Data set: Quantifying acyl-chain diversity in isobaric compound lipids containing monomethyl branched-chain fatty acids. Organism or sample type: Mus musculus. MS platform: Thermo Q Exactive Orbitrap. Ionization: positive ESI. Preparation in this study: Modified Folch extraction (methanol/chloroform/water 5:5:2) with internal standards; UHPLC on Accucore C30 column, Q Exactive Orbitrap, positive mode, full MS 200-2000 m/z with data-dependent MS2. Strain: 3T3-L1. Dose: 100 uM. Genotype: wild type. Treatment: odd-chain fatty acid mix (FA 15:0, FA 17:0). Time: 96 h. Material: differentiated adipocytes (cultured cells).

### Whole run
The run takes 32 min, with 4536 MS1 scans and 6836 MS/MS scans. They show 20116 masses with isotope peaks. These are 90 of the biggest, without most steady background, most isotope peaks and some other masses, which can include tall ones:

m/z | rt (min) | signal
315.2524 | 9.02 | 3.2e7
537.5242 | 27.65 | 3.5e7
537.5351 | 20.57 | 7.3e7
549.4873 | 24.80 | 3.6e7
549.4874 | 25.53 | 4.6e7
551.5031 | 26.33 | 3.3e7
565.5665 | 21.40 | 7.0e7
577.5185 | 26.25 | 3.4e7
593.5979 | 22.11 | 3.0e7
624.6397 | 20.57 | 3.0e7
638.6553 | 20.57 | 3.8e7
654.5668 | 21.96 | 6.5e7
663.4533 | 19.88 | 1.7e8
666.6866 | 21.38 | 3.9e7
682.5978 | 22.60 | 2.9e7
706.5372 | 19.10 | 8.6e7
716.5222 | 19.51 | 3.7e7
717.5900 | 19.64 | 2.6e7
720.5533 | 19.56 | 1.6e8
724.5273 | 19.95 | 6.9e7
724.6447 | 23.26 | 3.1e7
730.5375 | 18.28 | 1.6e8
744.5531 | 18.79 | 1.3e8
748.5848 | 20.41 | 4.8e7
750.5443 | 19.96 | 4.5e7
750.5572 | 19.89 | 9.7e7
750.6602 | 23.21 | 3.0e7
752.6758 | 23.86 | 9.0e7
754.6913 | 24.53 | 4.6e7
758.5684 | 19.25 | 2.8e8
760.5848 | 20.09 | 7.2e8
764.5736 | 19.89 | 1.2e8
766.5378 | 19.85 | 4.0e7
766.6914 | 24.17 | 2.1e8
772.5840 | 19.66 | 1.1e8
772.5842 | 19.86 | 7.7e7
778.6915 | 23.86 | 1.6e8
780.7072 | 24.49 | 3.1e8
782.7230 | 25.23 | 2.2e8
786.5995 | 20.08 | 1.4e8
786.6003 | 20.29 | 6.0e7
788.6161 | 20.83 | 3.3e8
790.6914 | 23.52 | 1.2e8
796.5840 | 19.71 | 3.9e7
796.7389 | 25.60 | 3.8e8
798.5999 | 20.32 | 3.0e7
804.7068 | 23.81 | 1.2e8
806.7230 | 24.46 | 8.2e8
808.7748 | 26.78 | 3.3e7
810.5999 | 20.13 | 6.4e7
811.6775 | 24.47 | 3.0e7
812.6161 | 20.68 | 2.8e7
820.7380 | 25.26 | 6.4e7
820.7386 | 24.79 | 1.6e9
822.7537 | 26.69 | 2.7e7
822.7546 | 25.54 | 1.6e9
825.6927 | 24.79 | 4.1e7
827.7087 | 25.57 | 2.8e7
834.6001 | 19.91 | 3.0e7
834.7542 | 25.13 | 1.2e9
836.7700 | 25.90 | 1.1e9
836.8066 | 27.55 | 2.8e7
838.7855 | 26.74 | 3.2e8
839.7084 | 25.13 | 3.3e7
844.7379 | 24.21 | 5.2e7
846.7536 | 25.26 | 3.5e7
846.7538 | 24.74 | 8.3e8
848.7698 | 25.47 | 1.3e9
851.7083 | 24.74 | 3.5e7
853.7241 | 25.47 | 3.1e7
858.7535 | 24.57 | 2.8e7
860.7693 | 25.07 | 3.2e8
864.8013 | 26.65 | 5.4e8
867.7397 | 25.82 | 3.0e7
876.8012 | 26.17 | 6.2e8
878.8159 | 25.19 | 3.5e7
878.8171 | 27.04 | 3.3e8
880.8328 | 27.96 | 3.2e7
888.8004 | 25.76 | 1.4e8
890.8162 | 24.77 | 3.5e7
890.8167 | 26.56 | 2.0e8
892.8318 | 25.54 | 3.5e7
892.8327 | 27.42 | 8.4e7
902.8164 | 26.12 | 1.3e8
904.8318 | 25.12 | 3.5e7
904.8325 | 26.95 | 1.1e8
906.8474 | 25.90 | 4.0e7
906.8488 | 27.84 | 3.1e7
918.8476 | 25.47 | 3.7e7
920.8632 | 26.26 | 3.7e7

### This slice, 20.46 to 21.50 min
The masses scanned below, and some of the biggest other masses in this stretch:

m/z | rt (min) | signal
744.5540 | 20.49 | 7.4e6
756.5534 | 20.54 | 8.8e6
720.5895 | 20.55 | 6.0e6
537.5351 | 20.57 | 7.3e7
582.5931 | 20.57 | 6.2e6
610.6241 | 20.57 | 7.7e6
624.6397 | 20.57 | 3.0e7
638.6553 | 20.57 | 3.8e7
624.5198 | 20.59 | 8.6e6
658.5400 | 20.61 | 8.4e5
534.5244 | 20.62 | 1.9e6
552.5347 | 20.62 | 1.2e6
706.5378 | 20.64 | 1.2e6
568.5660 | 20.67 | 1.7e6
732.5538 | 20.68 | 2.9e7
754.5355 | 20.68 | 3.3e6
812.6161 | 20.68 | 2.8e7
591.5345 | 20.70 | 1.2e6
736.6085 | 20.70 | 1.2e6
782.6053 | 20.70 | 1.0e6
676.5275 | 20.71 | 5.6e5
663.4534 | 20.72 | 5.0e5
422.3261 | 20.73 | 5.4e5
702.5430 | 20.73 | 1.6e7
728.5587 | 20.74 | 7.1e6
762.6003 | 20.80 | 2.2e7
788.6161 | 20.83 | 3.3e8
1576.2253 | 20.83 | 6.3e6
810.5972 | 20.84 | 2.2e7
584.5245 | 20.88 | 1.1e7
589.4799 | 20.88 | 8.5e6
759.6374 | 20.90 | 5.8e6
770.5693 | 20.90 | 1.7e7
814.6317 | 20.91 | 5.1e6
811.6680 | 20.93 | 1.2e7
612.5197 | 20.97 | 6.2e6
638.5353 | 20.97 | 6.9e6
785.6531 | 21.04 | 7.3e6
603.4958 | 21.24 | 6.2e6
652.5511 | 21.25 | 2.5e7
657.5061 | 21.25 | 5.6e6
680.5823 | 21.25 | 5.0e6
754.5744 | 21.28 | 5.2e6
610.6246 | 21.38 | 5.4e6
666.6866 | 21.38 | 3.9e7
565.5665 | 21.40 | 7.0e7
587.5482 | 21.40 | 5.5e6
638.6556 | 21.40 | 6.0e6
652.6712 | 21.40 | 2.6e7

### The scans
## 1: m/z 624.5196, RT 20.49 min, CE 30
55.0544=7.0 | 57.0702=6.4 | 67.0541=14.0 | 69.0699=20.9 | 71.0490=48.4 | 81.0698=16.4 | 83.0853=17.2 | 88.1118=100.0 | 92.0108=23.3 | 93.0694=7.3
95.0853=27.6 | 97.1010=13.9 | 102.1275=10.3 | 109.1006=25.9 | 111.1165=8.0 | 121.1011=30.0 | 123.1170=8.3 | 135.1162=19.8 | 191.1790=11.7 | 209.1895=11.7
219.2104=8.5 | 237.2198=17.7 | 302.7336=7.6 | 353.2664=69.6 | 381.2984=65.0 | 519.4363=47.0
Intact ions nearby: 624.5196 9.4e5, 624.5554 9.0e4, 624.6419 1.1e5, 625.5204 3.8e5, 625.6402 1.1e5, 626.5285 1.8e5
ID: Composition C37H70NO6+; not identified further. Class: Glycerolipids.
Peak formulas, by exact mass: m/z 55.0544 C4H7+; m/z 57.0702 C4H9+; m/z 67.0541 C5H7+; m/z 69.0699 C5H9+; m/z 71.0490 C4H7O+; m/z 81.0698 C6H9+; m/z 83.0853 C6H11+; m/z 93.0694 C7H9+; m/z 95.0853 C7H11+; m/z 97.1010 C7H13+; m/z 109.1006 C8H13+; m/z 111.1165 C8H15+; m/z 121.1011 C9H13+; m/z 123.1170 C9H15+; m/z 135.1162 C10H15+; m/z 191.1790 C14H23+; m/z 209.1895 C14H25O+; m/z 219.2104 C16H27+; m/z 381.2984 C23H41O4+

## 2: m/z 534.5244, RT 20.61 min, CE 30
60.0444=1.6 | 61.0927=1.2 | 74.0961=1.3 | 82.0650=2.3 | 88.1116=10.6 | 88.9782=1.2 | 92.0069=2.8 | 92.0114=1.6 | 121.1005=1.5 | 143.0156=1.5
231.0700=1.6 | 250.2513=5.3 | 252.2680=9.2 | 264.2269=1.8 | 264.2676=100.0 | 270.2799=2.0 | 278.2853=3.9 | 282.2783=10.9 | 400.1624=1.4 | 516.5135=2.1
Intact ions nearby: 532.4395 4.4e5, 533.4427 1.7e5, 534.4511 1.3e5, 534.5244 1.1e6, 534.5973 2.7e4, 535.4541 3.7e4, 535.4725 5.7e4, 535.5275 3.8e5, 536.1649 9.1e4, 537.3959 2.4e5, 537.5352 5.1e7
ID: ceramide; Cer 18:1;O2/17:0; C35H69NO3; [M+H-H2O]+.
Peak formulas, by exact mass: m/z 88.1116 C5H14N+; m/z 252.2680 C17H34N+; m/z 264.2676 C18H34N+; m/z 282.2783 C18H36NO+

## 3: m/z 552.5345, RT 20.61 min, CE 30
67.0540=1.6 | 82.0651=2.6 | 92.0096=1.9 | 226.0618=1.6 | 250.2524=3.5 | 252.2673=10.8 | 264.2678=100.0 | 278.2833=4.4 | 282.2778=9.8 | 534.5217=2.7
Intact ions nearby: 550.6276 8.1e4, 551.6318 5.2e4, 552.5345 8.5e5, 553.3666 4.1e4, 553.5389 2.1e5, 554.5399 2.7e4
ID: Comes out with scan 2, and the two masses fit one molecule, C35H69NO3, as [M+H-H2O]+ there and [M+H]+ here. Fragments are those of a ceramide. Mass fits Cer 18:1;O2/17:0, C35H69NO3, as [M+H]+. Double-bond positions are not determined.
Peak formulas, by exact mass: m/z 252.2673 C17H34N+; m/z 264.2678 C18H34N+; m/z 278.2833 C19H36N+; m/z 282.2778 C18H36NO+

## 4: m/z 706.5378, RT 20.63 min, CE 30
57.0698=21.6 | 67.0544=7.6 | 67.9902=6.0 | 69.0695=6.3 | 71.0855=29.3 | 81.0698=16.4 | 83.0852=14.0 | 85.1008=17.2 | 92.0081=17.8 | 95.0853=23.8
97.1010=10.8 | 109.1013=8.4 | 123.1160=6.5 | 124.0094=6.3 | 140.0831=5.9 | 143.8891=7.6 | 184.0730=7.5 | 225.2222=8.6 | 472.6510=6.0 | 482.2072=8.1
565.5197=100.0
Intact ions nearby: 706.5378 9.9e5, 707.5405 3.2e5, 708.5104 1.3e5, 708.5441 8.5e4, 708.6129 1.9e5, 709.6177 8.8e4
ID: Composition C38H77NO8P+; not identified further.
Peak formulas, by exact mass: m/z 57.0698 C4H9+; m/z 67.0544 C5H7+; m/z 69.0695 C5H9+; m/z 71.0855 C5H11+; m/z 81.0698 C6H9+; m/z 83.0852 C6H11+; m/z 85.1008 C6H13+; m/z 95.0853 C7H11+; m/z 97.1010 C7H13+; m/z 109.1013 C8H13+; m/z 123.1160 C9H15+; m/z 184.0730 C5H15NO4P+; m/z 565.5197 C36H69O4+

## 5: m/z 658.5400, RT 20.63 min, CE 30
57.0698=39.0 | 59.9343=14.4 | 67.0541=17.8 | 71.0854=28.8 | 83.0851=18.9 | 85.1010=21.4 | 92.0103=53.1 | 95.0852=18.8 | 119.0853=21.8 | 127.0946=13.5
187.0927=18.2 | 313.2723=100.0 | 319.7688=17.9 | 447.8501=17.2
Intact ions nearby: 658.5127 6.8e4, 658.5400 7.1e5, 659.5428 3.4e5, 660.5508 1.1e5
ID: Tentative composition C41H72NO5+.
Peak formulas, by exact mass: m/z 57.0698 C4H9+; m/z 67.0541 C5H7+; m/z 71.0854 C5H11+; m/z 83.0851 C6H11+; m/z 85.1010 C6H13+; m/z 95.0852 C7H11+; m/z 119.0853 C9H11+; m/z 313.2723 C19H37O3+

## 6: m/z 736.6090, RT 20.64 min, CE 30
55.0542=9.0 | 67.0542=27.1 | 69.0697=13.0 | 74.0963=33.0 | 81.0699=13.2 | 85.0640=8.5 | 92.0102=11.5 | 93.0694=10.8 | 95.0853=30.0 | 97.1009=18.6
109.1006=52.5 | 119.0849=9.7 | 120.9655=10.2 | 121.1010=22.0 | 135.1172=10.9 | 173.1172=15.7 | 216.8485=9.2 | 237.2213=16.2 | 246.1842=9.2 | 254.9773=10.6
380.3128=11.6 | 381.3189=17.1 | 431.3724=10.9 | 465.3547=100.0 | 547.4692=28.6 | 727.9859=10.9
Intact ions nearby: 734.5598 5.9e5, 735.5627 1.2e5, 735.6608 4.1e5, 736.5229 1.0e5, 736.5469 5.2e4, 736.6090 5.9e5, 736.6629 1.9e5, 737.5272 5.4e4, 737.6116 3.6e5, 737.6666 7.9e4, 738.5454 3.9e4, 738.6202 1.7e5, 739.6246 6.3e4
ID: Composition C44H82NO7+; not identified further. Class: Glycerolipids.
Peak formulas, by exact mass: m/z 55.0542 C4H7+; m/z 67.0542 C5H7+; m/z 69.0697 C5H9+; m/z 81.0699 C6H9+; m/z 85.0640 C5H9O+; m/z 93.0694 C7H9+; m/z 95.0853 C7H11+; m/z 97.1009 C7H13+; m/z 109.1006 C8H13+; m/z 119.0849 C9H11+; m/z 121.1010 C9H13+; m/z 135.1172 C10H15+; m/z 173.1172 C9H17O3+; m/z 237.2213 C16H29O+; m/z 246.1842 C16H24NO+; m/z 431.3724 C25H51O5+; m/z 547.4692 C35H63O4+

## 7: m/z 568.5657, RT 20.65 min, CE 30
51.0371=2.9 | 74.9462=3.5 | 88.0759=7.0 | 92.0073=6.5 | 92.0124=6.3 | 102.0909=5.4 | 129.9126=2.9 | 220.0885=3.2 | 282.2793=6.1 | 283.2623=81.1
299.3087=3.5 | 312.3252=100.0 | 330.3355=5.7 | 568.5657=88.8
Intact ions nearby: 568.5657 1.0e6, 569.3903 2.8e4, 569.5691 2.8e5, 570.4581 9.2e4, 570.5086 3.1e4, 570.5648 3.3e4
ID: Composition C36H74NO3+; not identified further.
Peak formulas, by exact mass: m/z 282.2793 C18H36NO+; m/z 283.2623 C18H35O2+; m/z 312.3252 C20H42NO+; m/z 330.3355 C20H44NO2+; m/z 568.5657 precursor

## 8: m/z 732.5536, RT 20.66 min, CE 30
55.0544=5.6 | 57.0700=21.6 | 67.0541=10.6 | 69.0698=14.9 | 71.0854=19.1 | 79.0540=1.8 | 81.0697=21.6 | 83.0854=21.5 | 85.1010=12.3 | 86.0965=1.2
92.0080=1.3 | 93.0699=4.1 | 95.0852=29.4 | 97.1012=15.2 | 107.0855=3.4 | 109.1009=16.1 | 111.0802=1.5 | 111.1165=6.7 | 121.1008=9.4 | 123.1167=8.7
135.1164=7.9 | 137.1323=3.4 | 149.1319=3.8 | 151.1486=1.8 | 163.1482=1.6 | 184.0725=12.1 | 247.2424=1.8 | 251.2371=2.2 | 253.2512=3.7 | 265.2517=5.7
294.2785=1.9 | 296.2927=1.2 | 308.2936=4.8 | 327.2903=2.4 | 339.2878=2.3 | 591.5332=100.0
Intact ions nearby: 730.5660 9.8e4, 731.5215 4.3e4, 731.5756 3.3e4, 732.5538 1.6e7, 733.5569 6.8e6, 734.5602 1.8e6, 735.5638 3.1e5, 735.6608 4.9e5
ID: Composition C40H79NO8P+; not identified further. Class: Glycerophospholipids.
Peak formulas, by exact mass: m/z 55.0544 C4H7+; m/z 57.0700 C4H9+; m/z 67.0541 C5H7+; m/z 69.0698 C5H9+; m/z 71.0854 C5H11+; m/z 81.0697 C6H9+; m/z 83.0854 C6H11+; m/z 85.1010 C6H13+; m/z 93.0699 C7H9+; m/z 95.0852 C7H11+; m/z 97.1012 C7H13+; m/z 109.1009 C8H13+; m/z 111.1165 C8H15+; m/z 121.1008 C9H13+; m/z 123.1167 C9H15+; m/z 135.1164 C10H15+; m/z 184.0725 C5H15NO4P+; m/z 265.2517 C18H33O+; m/z 308.2936 C20H38NO+; m/z 591.5332 C38H71O4+

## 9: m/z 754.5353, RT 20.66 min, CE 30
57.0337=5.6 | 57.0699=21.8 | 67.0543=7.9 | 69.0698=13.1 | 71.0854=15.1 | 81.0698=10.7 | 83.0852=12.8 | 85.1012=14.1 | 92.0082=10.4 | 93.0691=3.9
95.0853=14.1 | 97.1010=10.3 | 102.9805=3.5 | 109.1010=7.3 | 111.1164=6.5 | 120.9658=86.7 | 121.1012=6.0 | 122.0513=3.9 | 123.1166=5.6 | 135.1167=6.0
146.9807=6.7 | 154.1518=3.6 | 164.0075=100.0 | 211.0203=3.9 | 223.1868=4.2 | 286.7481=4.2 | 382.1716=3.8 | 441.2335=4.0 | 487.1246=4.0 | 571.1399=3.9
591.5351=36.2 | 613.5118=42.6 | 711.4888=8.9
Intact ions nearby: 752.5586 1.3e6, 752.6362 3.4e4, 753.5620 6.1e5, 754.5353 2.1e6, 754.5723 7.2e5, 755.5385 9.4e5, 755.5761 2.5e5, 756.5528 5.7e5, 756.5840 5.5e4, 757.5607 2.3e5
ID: Likely formula C40H78NO8P ([M+Na]+, ion C40H78NNaO8P+). Class: Glycerophospholipids.
Peak formulas, by exact mass: m/z 57.0337 C3H5O+; m/z 57.0699 C4H9+; m/z 67.0543 C5H7+; m/z 69.0698 C5H9+; m/z 71.0854 C5H11+; m/z 81.0698 C6H9+; m/z 83.0852 C6H11+; m/z 85.1012 C6H13+; m/z 95.0853 C7H11+; m/z 97.1010 C7H13+; m/z 109.1010 C8H13+; m/z 111.1164 C8H15+; m/z 121.1012 C9H13+; m/z 123.1166 C9H15+; m/z 135.1167 C10H15+; m/z 146.9807 C2H5NaO4P+; m/z 164.0075 C2H8NNaO4P+; m/z 591.5351 C38H71O4+

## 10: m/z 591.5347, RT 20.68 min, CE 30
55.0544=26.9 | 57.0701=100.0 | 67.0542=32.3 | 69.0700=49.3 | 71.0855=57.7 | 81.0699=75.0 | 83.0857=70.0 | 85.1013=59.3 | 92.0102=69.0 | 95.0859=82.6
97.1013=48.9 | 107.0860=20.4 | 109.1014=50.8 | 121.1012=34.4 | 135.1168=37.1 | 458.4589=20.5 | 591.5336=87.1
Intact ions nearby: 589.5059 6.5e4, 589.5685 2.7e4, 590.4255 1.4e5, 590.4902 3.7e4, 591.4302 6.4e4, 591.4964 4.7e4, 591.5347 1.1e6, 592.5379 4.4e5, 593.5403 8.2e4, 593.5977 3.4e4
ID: Composition C38H71O4+; not identified further. Class: Glycerolipids.
Peak formulas, by exact mass: m/z 55.0544 C4H7+; m/z 57.0701 C4H9+; m/z 67.0542 C5H7+; m/z 69.0700 C5H9+; m/z 71.0855 C5H11+; m/z 81.0699 C6H9+; m/z 83.0857 C6H11+; m/z 85.1013 C6H13+; m/z 95.0859 C7H11+; m/z 97.1013 C7H13+; m/z 107.0860 C8H11+; m/z 109.1014 C8H13+; m/z 121.1012 C9H13+; m/z 135.1168 C10H15+; m/z 591.5336 precursor

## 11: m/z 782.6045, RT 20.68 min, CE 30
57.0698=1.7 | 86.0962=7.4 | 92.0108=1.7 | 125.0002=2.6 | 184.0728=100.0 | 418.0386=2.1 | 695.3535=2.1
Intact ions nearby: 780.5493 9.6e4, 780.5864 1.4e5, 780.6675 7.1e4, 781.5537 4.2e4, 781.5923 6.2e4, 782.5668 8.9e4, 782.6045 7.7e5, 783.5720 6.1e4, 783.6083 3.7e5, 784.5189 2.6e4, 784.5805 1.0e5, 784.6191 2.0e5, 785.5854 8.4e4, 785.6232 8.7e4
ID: Tentative composition C45H85NO7P+.
Peak formulas, by exact mass: m/z 86.0962 C5H12N+; m/z 184.0728 C5H15NO4P+

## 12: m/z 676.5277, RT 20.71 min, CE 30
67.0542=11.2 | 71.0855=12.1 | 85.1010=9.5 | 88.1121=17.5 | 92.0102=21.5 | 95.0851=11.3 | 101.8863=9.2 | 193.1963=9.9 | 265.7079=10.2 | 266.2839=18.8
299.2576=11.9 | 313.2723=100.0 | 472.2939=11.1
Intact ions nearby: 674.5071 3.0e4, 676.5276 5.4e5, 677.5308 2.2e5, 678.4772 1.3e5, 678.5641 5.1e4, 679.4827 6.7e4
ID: Likely formula C37H74NO7P ([M+H]+, ion C37H75NO7P+). Class: Glycerophospholipids.
Peak formulas, by exact mass: m/z 67.0542 C5H7+; m/z 71.0855 C5H11+; m/z 85.1010 C6H13+; m/z 88.1121 C5H14N+; m/z 95.0851 C7H11+; m/z 266.2839 C18H36N+; m/z 299.2576 C18H35O3+; m/z 313.2723 C19H37O3+

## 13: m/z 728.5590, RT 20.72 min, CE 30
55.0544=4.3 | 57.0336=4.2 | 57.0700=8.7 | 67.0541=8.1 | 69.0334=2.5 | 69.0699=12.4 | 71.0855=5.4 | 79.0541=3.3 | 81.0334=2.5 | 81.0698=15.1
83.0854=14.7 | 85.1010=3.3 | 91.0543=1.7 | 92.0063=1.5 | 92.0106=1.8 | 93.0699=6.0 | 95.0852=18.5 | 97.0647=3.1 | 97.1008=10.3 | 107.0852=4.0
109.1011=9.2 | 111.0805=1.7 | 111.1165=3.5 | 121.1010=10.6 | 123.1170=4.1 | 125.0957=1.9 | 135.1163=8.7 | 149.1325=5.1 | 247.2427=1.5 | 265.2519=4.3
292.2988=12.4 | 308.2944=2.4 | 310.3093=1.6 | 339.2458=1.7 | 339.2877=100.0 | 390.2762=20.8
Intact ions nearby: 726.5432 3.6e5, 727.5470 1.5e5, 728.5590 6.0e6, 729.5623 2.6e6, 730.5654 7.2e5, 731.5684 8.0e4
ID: Composition C41H79NO7P+; not identified further. Class: Glycerophospholipids.
Peak formulas, by exact mass: m/z 55.0544 C4H7+; m/z 57.0336 C3H5O+; m/z 57.0700 C4H9+; m/z 67.0541 C5H7+; m/z 69.0699 C5H9+; m/z 71.0855 C5H11+; m/z 81.0698 C6H9+; m/z 83.0854 C6H11+; m/z 93.0699 C7H9+; m/z 95.0852 C7H11+; m/z 97.1008 C7H13+; m/z 107.0852 C8H11+; m/z 109.1011 C8H13+; m/z 121.1010 C9H13+; m/z 123.1170 C9H15+; m/z 135.1163 C10H15+; m/z 149.1325 C11H17+; m/z 265.2519 C18H33O+; m/z 292.2988 C20H38N+; m/z 339.2877 C21H39O3+; m/z 390.2762 C20H41NO4P+

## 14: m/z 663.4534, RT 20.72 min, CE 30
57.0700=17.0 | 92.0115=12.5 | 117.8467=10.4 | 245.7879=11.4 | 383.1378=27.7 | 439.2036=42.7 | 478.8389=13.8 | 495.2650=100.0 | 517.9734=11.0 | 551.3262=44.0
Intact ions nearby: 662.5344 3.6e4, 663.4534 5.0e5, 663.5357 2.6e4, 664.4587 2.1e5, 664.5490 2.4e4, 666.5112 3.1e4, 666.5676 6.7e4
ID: [M+H]+ of C42H63O4P; probably Tris(2,4-di-tert-butylphenyl)phosphate, CC(C)(C)c1ccc(OP(=O)(Oc2ccc(C(C)(C)C)cc2C(C)(C)C)Oc2ccc(C(C)(C)C)cc2C(C)(C)C)c(C(C)(C)C)c1 or a near isomer.
Peak formulas, by exact mass: m/z 57.0700 C4H9+; m/z 439.2036 C26H32O4P+; m/z 495.2650 C30H40O4P+; m/z 551.3262 C34H48O4P+
Candidates for C42H63O4P [M+H]+, with the chance of each: Tris(2,4-di-tert-butylphenyl)phosphate, CC(C)(C)c1ccc(OP(=O)(Oc2ccc(C(C)(C)C)cc2C(C)(C)C)Oc2ccc(C(C)(C)C)cc2C(C)(C)C)c(C(C)(C)C)c1, p=0.41; tris(3,5-ditert-butylphenyl) phosphate, CC(C)(C)c1cc(OP(=O)(Oc2cc(C(C)(C)C)cc(C(C)(C)C)c2)Oc2cc(C(C)(C)C)cc(C(C)(C)C)c2)cc(C(C)(C)C)c1, p=0.03; other, p=0.56

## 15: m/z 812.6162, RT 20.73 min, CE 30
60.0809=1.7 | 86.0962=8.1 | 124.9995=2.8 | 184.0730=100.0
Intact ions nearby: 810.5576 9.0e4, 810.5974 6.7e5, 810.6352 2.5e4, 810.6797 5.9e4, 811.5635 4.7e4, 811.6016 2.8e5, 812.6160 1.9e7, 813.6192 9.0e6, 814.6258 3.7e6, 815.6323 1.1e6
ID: [M+H]+ of PC 38:3, C46H86NO8P.
Peak formulas, by exact mass: m/z 86.0962 C5H12N+; m/z 184.0730 C5H15NO4P+

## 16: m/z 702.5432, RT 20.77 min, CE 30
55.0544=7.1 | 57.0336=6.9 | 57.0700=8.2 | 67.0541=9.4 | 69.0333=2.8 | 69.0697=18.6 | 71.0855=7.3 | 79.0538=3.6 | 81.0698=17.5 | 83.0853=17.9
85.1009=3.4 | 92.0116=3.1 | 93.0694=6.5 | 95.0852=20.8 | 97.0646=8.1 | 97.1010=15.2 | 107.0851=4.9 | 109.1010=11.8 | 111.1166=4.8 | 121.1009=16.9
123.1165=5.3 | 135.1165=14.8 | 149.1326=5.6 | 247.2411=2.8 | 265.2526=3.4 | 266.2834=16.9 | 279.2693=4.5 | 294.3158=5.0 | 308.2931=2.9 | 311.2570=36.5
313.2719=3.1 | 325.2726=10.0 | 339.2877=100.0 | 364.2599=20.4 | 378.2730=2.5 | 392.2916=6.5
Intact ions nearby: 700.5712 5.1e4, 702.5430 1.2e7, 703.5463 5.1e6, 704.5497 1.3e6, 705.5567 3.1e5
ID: Composition C39H77NO7P+; not identified further. Class: Glycerophospholipids.
Peak formulas, by exact mass: m/z 55.0544 C4H7+; m/z 57.0336 C3H5O+; m/z 57.0700 C4H9+; m/z 67.0541 C5H7+; m/z 69.0697 C5H9+; m/z 71.0855 C5H11+; m/z 81.0698 C6H9+; m/z 83.0853 C6H11+; m/z 93.0694 C7H9+; m/z 95.0852 C7H11+; m/z 97.0646 C6H9O+; m/z 97.1010 C7H13+; m/z 107.0851 C8H11+; m/z 109.1010 C8H13+; m/z 111.1166 C8H15+; m/z 121.1009 C9H13+; m/z 123.1165 C9H15+; m/z 135.1165 C10H15+; m/z 149.1326 C11H17+; m/z 266.2834 C18H36N+; m/z 294.3158 C20H40N+; m/z 311.2570 C19H35O3+; m/z 325.2726 C20H37O3+; m/z 339.2877 C21H39O3+; m/z 364.2599 C18H39NO4P+; m/z 392.2916 C20H43NO4P+

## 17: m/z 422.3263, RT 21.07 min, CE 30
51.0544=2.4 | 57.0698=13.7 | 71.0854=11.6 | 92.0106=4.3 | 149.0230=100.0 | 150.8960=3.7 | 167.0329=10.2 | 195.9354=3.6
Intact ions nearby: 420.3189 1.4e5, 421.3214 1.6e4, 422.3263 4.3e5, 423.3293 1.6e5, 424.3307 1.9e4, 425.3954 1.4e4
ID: Likely formula C25H40O4 ([M+NH4]+, ion C25H44NO4+). Class: Benzene and substituted derivatives.
Peak formulas, by exact mass: m/z 57.0698 C4H9+; m/z 71.0854 C5H11+; m/z 149.0230 C8H5O3+; m/z 167.0329 C8H7O4+

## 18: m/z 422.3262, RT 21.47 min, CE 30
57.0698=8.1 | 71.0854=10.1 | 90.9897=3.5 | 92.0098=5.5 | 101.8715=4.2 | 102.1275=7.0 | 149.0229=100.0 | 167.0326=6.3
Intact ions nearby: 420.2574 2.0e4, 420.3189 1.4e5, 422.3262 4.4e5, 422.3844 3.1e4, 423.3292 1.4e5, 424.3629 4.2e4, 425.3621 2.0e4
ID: Likely formula C25H40O4 ([M+NH4]+, ion C25H44NO4+). Class: Benzene and substituted derivatives.
Peak formulas, by exact mass: m/z 57.0698 C4H9+; m/z 71.0854 C5H11+; m/z 149.0229 C8H5O3+; m/z 167.0326 C8H7O4+

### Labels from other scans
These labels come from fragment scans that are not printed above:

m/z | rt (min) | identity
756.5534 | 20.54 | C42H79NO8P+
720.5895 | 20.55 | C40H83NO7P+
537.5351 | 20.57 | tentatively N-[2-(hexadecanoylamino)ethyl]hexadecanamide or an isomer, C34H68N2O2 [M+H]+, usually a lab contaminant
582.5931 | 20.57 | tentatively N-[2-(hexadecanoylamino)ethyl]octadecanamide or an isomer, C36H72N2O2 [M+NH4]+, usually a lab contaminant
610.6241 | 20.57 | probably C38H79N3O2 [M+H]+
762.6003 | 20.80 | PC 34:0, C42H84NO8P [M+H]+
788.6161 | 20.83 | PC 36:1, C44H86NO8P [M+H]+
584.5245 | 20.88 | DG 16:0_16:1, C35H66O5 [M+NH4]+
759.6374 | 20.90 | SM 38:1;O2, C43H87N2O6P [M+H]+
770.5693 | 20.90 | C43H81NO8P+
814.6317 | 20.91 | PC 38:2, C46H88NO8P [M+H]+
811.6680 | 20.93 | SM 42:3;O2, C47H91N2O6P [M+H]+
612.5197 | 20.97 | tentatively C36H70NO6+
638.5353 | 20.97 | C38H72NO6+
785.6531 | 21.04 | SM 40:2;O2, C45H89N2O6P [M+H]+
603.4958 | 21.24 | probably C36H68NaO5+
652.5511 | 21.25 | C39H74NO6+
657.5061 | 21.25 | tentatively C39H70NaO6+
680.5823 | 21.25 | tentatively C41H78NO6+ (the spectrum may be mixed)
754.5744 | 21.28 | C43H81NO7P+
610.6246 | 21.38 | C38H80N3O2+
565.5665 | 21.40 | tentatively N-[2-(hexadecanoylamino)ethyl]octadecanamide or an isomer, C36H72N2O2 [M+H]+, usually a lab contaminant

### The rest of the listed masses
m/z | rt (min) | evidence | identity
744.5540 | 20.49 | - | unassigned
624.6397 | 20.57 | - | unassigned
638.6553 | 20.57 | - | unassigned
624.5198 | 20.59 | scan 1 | C37H70NO6+
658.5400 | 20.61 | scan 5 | tentatively C41H72NO5+
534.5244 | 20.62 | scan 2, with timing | probably [M+H-H2O]+ of the molecule that gives 552.5347 (Cer 18:1;O2/17:0)
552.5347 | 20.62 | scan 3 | Cer 18:1;O2/17:0, C35H69NO3 [M+H]+
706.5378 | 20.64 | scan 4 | C38H77NO8P+
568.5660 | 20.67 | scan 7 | C36H74NO3+
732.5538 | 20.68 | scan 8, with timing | probably [M+H]+ of the molecule that gives 754.5355 (C40H78NO8P)
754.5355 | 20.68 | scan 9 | probably C40H78NO8P [M+Na]+
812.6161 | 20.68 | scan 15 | PC 38:3, C46H86NO8P [M+H]+
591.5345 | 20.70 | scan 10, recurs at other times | C38H71O4+ (perhaps background, or a peak's tail)
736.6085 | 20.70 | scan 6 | C44H82NO7+
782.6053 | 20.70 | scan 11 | tentatively C45H85NO7P+
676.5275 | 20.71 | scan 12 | probably C37H74NO7P [M+H]+
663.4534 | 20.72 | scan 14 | likely Tris(2,4-di-tert-butylphenyl)phosphate or an isomer, C42H63O4P [M+H]+, usually a lab contaminant
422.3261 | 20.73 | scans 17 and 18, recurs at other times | probably C25H40O4 [M+NH4]+ (perhaps background, or a peak's tail)
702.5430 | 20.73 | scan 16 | C39H77NO7P+
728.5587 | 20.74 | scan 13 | C41H79NO7P+
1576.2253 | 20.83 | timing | probably [2M+H]+ of the molecule that gives 788.6161 (PC 36:1)
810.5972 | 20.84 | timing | probably [M+Na]+ of the molecule that gives 788.6161 (PC 36:1)
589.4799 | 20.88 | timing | probably [M+Na]+ of the molecule that gives 584.5245 (DG 16:0_16:1)
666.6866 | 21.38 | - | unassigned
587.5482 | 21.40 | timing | probably [M+Na]+ of the molecule that gives 565.5665 (tentatively N-[2-(hexadecanoylamino)ethyl]octadecanamide or an isomer), usually a lab contaminant
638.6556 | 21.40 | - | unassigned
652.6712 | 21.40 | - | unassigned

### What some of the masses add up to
- At 20.62 min, 2 masses probably come from one molecule, Cer 18:1;O2/17:0 (C35H69NO3): 552.5347 [M+H]+ and 534.5244 [M+H-H2O]+.
- At 20.68 min, 2 masses probably come from one molecule, C40H78NO8P: 754.5355 [M+Na]+ and 732.5538 [M+H]+.
- At 20.83 min, 3 masses probably come from one molecule, PC 36:1 (C44H86NO8P): 788.6161 [M+H]+, 810.5972 [M+Na]+ and 1576.2253 [2M+H]+.
- At 20.88 min, 2 masses probably come from one molecule, DG 16:0_16:1 (C35H66O5): 584.5245 [M+NH4]+ and 589.4799 [M+Na]+.
- At 21.40 min, 2 masses probably come from one molecule, tentatively N-[2-(hexadecanoylamino)ethyl]octadecanamide or an isomer (C36H72N2O2), usually a lab contaminant: 565.5665 [M+H]+ and 587.5482 [M+Na]+.